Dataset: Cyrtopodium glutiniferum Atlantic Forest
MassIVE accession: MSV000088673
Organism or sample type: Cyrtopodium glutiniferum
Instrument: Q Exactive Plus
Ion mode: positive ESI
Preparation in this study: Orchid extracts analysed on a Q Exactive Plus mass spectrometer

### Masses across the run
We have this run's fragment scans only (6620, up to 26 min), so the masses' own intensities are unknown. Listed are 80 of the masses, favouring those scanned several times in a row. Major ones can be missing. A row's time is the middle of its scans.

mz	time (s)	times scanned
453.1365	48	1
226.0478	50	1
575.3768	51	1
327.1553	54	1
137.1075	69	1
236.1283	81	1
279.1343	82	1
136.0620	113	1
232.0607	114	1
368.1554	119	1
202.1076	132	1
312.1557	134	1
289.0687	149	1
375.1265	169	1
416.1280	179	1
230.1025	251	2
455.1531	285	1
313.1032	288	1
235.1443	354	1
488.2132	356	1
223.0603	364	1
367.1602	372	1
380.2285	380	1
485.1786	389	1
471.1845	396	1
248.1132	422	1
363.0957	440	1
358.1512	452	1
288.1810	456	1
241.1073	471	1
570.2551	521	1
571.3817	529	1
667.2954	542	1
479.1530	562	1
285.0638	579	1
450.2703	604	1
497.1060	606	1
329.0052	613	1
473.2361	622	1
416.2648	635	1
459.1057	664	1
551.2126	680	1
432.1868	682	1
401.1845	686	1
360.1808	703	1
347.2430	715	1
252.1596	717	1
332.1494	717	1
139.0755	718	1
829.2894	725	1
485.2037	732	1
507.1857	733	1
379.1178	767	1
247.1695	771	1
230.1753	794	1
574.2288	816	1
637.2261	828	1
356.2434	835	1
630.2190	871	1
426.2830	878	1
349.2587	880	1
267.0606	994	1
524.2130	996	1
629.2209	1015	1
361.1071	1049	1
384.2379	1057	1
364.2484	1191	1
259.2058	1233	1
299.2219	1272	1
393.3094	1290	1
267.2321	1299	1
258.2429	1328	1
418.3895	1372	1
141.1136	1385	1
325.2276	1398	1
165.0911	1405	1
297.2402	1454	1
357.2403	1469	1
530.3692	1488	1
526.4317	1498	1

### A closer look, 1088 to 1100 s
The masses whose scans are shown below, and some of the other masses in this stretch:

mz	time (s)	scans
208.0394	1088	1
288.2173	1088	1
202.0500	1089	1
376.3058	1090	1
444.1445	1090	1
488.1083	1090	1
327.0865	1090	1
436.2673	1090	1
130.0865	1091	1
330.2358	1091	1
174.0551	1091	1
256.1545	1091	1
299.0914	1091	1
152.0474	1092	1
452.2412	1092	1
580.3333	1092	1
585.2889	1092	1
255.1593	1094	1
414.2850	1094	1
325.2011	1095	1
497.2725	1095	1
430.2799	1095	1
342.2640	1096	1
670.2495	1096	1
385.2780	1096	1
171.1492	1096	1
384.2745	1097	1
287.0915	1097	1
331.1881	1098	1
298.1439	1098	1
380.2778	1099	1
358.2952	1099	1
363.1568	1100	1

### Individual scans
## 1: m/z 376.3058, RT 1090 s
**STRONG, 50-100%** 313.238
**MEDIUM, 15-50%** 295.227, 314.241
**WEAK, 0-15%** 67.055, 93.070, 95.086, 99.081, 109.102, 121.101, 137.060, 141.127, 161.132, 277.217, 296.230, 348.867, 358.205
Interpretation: C20H42NO5+; most likely C20H38O5 as [M+NH4]+. No structure assigned.
Peak assignments:
- 313.238 C18H33O4+
- 295.227 C18H31O3+
- 277.217 C18H29O2+
- 161.132 C12H17+
- 141.127 C9H17O+
- 137.060 C8H9O2+
- 121.101 C9H13+
- 109.102 C8H13+
- 95.086 C7H11+
- 93.070 C7H9+
- 67.055 C5H7+

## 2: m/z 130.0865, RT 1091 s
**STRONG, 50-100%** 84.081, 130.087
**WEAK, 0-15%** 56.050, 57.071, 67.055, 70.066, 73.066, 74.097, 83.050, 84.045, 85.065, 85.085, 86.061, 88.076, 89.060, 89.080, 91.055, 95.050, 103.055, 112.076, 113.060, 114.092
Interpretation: C6H12NO2+; most likely C6H11NO2 as [M+H]+. No structure assigned.
Peak assignments:
- 130.087 C6H12NO2+ (precursor)
- 84.081 C5H10N+ (loss of CH2O2)
- 74.097 C4H12N+ (loss of C2O2)
- 70.066 C4H8N+ (loss of C2H4O2)

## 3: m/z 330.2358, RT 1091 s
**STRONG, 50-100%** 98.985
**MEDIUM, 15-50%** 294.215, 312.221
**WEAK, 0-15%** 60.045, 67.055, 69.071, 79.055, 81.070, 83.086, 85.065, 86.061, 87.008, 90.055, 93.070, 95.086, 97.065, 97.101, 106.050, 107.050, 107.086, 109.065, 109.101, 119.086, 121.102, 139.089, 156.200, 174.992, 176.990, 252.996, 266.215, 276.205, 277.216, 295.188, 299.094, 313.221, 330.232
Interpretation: The ion is C18H33O5+. The selected precursor is its M+1 isotope peak.

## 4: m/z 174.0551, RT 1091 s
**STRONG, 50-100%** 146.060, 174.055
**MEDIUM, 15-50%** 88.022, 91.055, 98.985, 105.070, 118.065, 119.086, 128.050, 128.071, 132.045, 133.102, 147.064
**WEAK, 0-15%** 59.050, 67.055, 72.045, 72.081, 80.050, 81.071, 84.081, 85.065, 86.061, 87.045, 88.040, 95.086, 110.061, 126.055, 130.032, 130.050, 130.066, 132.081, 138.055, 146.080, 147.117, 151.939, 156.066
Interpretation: C10H8NO2+; most likely C10H7NO2 as [M+H]+. No structure assigned.

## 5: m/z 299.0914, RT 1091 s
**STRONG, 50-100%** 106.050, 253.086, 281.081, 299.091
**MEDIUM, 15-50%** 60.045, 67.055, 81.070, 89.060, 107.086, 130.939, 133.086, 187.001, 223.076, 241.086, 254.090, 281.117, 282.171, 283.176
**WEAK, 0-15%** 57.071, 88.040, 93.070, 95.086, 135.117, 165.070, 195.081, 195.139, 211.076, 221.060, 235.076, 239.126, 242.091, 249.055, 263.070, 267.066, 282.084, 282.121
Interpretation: C17H15O5+; most likely C17H14O5 as [M+H]+. No structure assigned.

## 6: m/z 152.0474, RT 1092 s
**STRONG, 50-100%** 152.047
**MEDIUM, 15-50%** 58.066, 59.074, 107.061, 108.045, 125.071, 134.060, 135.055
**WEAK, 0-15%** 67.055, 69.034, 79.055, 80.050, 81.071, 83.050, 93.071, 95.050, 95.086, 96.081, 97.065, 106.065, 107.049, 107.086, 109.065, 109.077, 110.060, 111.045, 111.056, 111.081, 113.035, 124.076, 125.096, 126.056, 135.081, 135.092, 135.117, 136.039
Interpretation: Small ions: 111.045 C6H7O2+, 108.045 C6H6NO+, 107.049 C7H7O+, 95.050 C6H7O+, 83.050 C5H7O+, 80.050 C5H6N+, 79.055 C6H7+, 69.034 C4H5O+.

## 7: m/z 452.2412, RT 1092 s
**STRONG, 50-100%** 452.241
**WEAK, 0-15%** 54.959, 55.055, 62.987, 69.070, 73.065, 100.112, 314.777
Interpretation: C22H39KNO6+; most likely C22H39NO6 as [M+K]+. No structure assigned. This ion alone may not settle the call.
Peak assignments:
- 452.241 C22H39KNO6+ (precursor)
- 100.112 C6H14N+
- 73.065 C4H9O+
- 69.070 C5H9+
- 55.055 C4H7+
- 54.959 KO+

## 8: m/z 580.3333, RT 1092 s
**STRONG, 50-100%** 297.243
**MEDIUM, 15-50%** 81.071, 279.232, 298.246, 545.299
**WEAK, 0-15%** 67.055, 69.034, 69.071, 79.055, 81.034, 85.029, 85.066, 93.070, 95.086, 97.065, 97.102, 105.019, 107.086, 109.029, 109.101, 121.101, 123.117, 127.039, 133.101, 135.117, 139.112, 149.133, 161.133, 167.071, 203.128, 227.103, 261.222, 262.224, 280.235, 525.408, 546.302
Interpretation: C27H50NO12+; most likely C27H46O12 as [M+NH4]+. No structure assigned.
Peak assignments:
- 545.299 C27H45O11+ (loss of H2O + NH3)
- 297.243 C18H33O3+
- 279.232 C18H31O2+
- 261.222 C18H29O+
- 139.112 C9H15O+
- 135.117 C10H15+
- 123.117 C9H15+
- 121.101 C9H13+
- 109.101 C8H13+
- 107.086 C8H11+
- 95.086 C7H11+
- 93.070 C7H9+
- 85.029 C4H5O2+
- 81.071 C6H9+
- 69.071 C5H9+
- 67.055 C5H7+

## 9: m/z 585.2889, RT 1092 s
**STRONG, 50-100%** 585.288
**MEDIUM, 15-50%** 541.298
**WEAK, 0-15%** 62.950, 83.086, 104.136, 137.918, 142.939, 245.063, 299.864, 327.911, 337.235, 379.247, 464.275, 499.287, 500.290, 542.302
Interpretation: Appears at about the same time as scan 8, and the two masses fit one molecule, C27H46O12, as [M+NH4]+ there and [M+Na]+ here. So this ion is probably C27H46NaO12+.

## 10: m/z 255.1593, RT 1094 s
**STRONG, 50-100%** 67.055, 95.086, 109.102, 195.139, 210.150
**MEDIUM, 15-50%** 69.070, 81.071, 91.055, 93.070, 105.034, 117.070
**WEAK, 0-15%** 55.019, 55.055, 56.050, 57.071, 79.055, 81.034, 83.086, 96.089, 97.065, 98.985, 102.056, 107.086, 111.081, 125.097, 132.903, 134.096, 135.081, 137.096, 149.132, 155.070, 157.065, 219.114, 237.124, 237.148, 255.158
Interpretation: C14H23O4+; most likely C14H22O4 as [M+H]+. No structure assigned.
Peak assignments:
- 255.158 C14H23O4+ (precursor)
- 195.139 C12H19O2+ (loss of C2H4O2)
- 157.065 C11H9O+
- 155.070 C8H11O3+
- 149.132 C11H17+
- 135.081 C9H11O+
- 125.097 C8H13O+
- 117.070 C9H9+
- 111.081 C7H11O+
- 109.102 C8H13+
- 107.086 C8H11+
- 105.034 C7H5O+
- 97.065 C6H9O+
- 95.086 C7H11+
- 93.070 C7H9+
- 91.055 C7H7+
- 83.086 C6H11+
- 81.071 C6H9+
- 81.034 C5H5O+
- 79.055 C6H7+
- 69.070 C5H9+
- 67.055 C5H7+
- 57.071 C4H9+
- 55.055 C4H7+
- 55.019 C3H3O+

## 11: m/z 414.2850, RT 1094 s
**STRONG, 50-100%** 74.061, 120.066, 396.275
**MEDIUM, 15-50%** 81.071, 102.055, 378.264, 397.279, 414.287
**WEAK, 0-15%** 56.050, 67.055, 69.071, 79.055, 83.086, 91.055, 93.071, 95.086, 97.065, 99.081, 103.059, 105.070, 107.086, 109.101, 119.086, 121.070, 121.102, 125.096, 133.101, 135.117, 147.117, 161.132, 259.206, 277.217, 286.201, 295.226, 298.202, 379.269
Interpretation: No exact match. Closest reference: FA 16:1 amide of homoserine ([M+H]+ 356.2795), shifted by +58.0055 (+C2H2O2). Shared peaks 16, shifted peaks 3. So [M+H]+ of C22H39NO6. The scaffold is a hypothesis.
Peak assignments:
- 414.287 C22H40NO6+ (precursor)
- 396.275 C22H38NO5+ (loss of H2O)
- 277.217 C18H29O2+
- 135.117 C10H15+
- 121.102 C9H13+
- 120.066 C4H10NO3+
- 109.101 C8H13+
- 107.086 C8H11+
- 102.055 C4H8NO2+
- 97.065 C6H9O+
- 95.086 C7H11+
- 93.071 C7H9+
- 83.086 C6H11+
- 81.071 C6H9+
- 79.055 C6H7+
- 74.061 C3H8NO+
- 69.071 C5H9+
- 67.055 C5H7+
- 56.050 C3H6N+

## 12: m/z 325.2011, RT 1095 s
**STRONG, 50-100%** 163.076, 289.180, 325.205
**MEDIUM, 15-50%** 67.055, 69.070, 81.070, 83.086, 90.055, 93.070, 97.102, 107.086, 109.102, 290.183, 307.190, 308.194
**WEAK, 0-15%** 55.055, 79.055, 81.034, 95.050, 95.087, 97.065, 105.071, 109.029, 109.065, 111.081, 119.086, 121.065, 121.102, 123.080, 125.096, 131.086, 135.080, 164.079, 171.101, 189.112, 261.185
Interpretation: Neutral losses: H2O to 307.190, 2 H2O to 289.180. Small ions: 131.086 C10H11+, 125.096 C8H13O+, 121.102 C9H13+, 121.065 C8H9O+, 119.086 C9H11+, 111.081 C7H11O+, 109.102 C8H13+, 109.065 C7H9O+, 109.029 C6H5O2+, 107.086 C8H11+, 97.102 C7H13+, 97.065 C6H9O+, 95.050 C6H7O+, 93.070 C7H9+, 90.055 C3H8NO2+, 83.086 C6H11+, 81.070 C6H9+, 81.034 C5H5O+, 79.055 C6H7+, 69.070 C5H9+, 67.055 C5H7+.

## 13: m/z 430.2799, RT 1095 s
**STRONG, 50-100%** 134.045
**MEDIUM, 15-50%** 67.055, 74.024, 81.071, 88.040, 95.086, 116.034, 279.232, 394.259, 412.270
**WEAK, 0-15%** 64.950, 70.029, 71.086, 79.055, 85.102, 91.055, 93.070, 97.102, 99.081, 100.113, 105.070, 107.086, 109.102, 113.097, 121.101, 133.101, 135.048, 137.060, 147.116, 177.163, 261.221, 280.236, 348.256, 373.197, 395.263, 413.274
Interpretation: C22H40NO7+; most likely C22H39NO7 as [M+H]+. No structure assigned. Likely class: Carboxylic acids and derivatives.
Peak assignments:
- 412.270 C22H38NO6+ (loss of H2O)
- 279.232 C18H31O2+
- 137.060 C8H9O2+
- 134.045 C4H8NO4+
- 133.101 C10H13+
- 121.101 C9H13+
- 116.034 C4H6NO3+
- 113.097 C7H13O+
- 109.102 C8H13+
- 107.086 C8H11+
- 100.113 C6H14N+
- 97.102 C7H13+
- 95.086 C7H11+
- 93.070 C7H9+
- 91.055 C7H7+
- 88.040 C3H6NO2+
- 85.102 C6H13+
- 81.071 C6H9+
- 79.055 C6H7+
- 74.024 C2H4NO2+
- 71.086 C5H11+
- 70.029 C3H4NO+
- 67.055 C5H7+

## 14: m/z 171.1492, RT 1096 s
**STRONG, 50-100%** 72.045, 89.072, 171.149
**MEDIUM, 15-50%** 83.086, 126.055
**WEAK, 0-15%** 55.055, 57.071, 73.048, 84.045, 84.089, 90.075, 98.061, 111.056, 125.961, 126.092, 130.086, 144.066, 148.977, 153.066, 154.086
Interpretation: C9H19N2O+; most likely C9H18N2O as [M+H]+. No structure assigned.
Peak assignments:
- 171.149 C9H19N2O+ (precursor)
- 98.061 C5H8NO+ (loss of C4H11N)
- 89.072 C3H9N2O+ (loss of C6H10)
- 83.086 C6H11+ (loss of C3H8N2O)
- 72.045 C3H6NO+ (loss of C6H13N)
- 55.055 C4H7+
Ranked candidates for C9H18N2O [M+H]+:
- 0.20 3-Cyclohexyl-1,1-dimethylurea, CN(C)C(=O)NC1CCCCC1
- 0.80 other

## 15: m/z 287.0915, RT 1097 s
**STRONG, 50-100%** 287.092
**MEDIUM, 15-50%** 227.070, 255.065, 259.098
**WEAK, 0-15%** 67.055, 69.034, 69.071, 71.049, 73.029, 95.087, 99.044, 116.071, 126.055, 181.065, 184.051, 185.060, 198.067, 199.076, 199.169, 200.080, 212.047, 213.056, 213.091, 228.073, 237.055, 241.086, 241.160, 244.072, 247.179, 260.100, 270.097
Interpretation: The ion is C16H15O5+.
Peak assignments:
- 287.092 C16H15O5+ (precursor)
- 259.098 C15H15O4+ (loss of CO)
- 255.065 C15H11O4+ (loss of CH4O)
- 237.055 C15H9O3+
- 227.070 C14H11O3+ (loss of C2H4O2)
- 213.091 C14H13O2+ (loss of C2H2O3)
- 213.056 C13H9O3+ (loss of C3H6O2)
- 212.047 C13H8O3+•
- 199.076 C13H11O2+ (loss of C3H4O3)
- 185.060 C12H9O2+
- 181.065 C13H9O+
- 99.044 C5H7O2+
- 73.029 C3H5O2+
- 71.049 C4H7O+
- 69.071 C5H9+
- 69.034 C4H5O+
- 67.055 C5H7+

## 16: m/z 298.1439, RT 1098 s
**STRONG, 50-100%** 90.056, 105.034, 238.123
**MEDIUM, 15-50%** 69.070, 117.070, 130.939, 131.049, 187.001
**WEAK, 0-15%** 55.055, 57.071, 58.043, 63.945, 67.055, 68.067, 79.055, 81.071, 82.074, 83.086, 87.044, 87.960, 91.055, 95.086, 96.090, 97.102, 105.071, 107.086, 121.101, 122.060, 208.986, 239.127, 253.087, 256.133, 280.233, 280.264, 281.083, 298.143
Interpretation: C18H20NO3+; most likely C18H19NO3 as [M+H]+. No structure assigned. Likely class: Benzene and substituted derivatives.
Peak assignments:
- 298.143 C18H20NO3+ (precursor)
- 253.087 C16H13O3+ (loss of C2H7N)
- 238.123 C16H16NO+ (loss of C2H4O2)
- 131.049 C9H7O+
- 122.060 C7H8NO+
- 121.101 C9H13+
- 117.070 C9H9+
- 107.086 C8H11+
- 105.071 C8H9+
- 105.034 C7H5O+
- 97.102 C7H13+
- 95.086 C7H11+
- 91.055 C7H7+
- 90.056 C3H8NO2+
- 87.044 C4H7O2+
- 83.086 C6H11+
- 81.071 C6H9+
- 79.055 C6H7+
- 69.070 C5H9+
- 67.055 C5H7+
- 57.071 C4H9+
- 55.055 C4H7+
Ranked candidates for C18H19NO3 [M+H]+:
- 0.22 [(2S)-2-benzamido-3-phenylpropyl] acetate, CC(=O)OCC(Cc1ccccc1)NC(=O)c1ccccc1 (in silico)
- 0.78 other

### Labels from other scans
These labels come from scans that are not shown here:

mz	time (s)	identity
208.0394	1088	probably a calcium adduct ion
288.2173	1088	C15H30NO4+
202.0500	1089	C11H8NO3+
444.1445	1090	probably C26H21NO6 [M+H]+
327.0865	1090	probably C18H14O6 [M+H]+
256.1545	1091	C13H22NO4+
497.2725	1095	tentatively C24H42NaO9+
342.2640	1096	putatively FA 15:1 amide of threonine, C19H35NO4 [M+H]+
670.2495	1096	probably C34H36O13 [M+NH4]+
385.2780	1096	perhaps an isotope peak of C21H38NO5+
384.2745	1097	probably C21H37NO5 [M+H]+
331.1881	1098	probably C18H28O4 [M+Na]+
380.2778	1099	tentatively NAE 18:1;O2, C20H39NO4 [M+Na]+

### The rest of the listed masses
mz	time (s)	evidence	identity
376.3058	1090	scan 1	probably C20H38O5 [M+NH4]+
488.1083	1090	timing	probably [M+2Na-H]+ of the molecule that gives 444.1445 (C26H21NO6)
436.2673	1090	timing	probably [M+Na]+ of the molecule that gives 452.2412 (C22H39NO6)
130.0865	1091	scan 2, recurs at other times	probably C6H11NO2 [M+H]+ (perhaps background, or a peak's tail)
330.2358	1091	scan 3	perhaps an isotope peak of C18H33O5+
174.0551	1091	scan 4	probably C10H7NO2 [M+H]+
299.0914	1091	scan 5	probably C17H14O5 [M+H]+
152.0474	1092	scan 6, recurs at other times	not assigned (perhaps background, or a peak's tail)
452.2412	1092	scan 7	probably C22H39NO6 [M+K]+
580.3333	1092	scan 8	probably C27H46O12 [M+NH4]+
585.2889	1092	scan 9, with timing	probably [M+Na]+ of the molecule that gives 580.3333 (C27H46O12)
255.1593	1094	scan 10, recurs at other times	probably C14H22O4 [M+H]+ (perhaps background, or a peak's tail)
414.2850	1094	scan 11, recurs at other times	probably C22H39NO6 [M+H]+ (perhaps background, or a peak's tail)
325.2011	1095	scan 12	not assigned
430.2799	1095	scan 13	probably C22H39NO7 [M+H]+
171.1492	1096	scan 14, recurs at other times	probably C9H18N2O [M+H]+ (perhaps background, or a peak's tail)
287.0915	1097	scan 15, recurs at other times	C16H15O5+ (perhaps background, or a peak's tail)
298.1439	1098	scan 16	probably C18H19NO3 [M+H]+
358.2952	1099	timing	probably [M+H]+ of the molecule that gives 380.2778 (tentatively NAE 18:1;O2)
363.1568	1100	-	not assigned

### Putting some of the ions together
- At 1090 s, 2 masses probably come from one molecule, C26H21NO6: 444.1445 [M+H]+ and 488.1083 [M+2Na-H]+.
- At 1092 s, 2 masses probably come from one molecule, C22H39NO6: 452.2412 [M+K]+ and 436.2673 [M+Na]+.
- At 1092 s, 2 masses probably come from one molecule, C27H46O12: 580.3333 [M+NH4]+ and 585.2889 [M+Na]+.
- At 1099 s, 2 masses probably come from one molecule, tentatively NAE 18:1;O2 (C20H39NO4): 380.2778 [M+Na]+ and 358.2952 [M+H]+.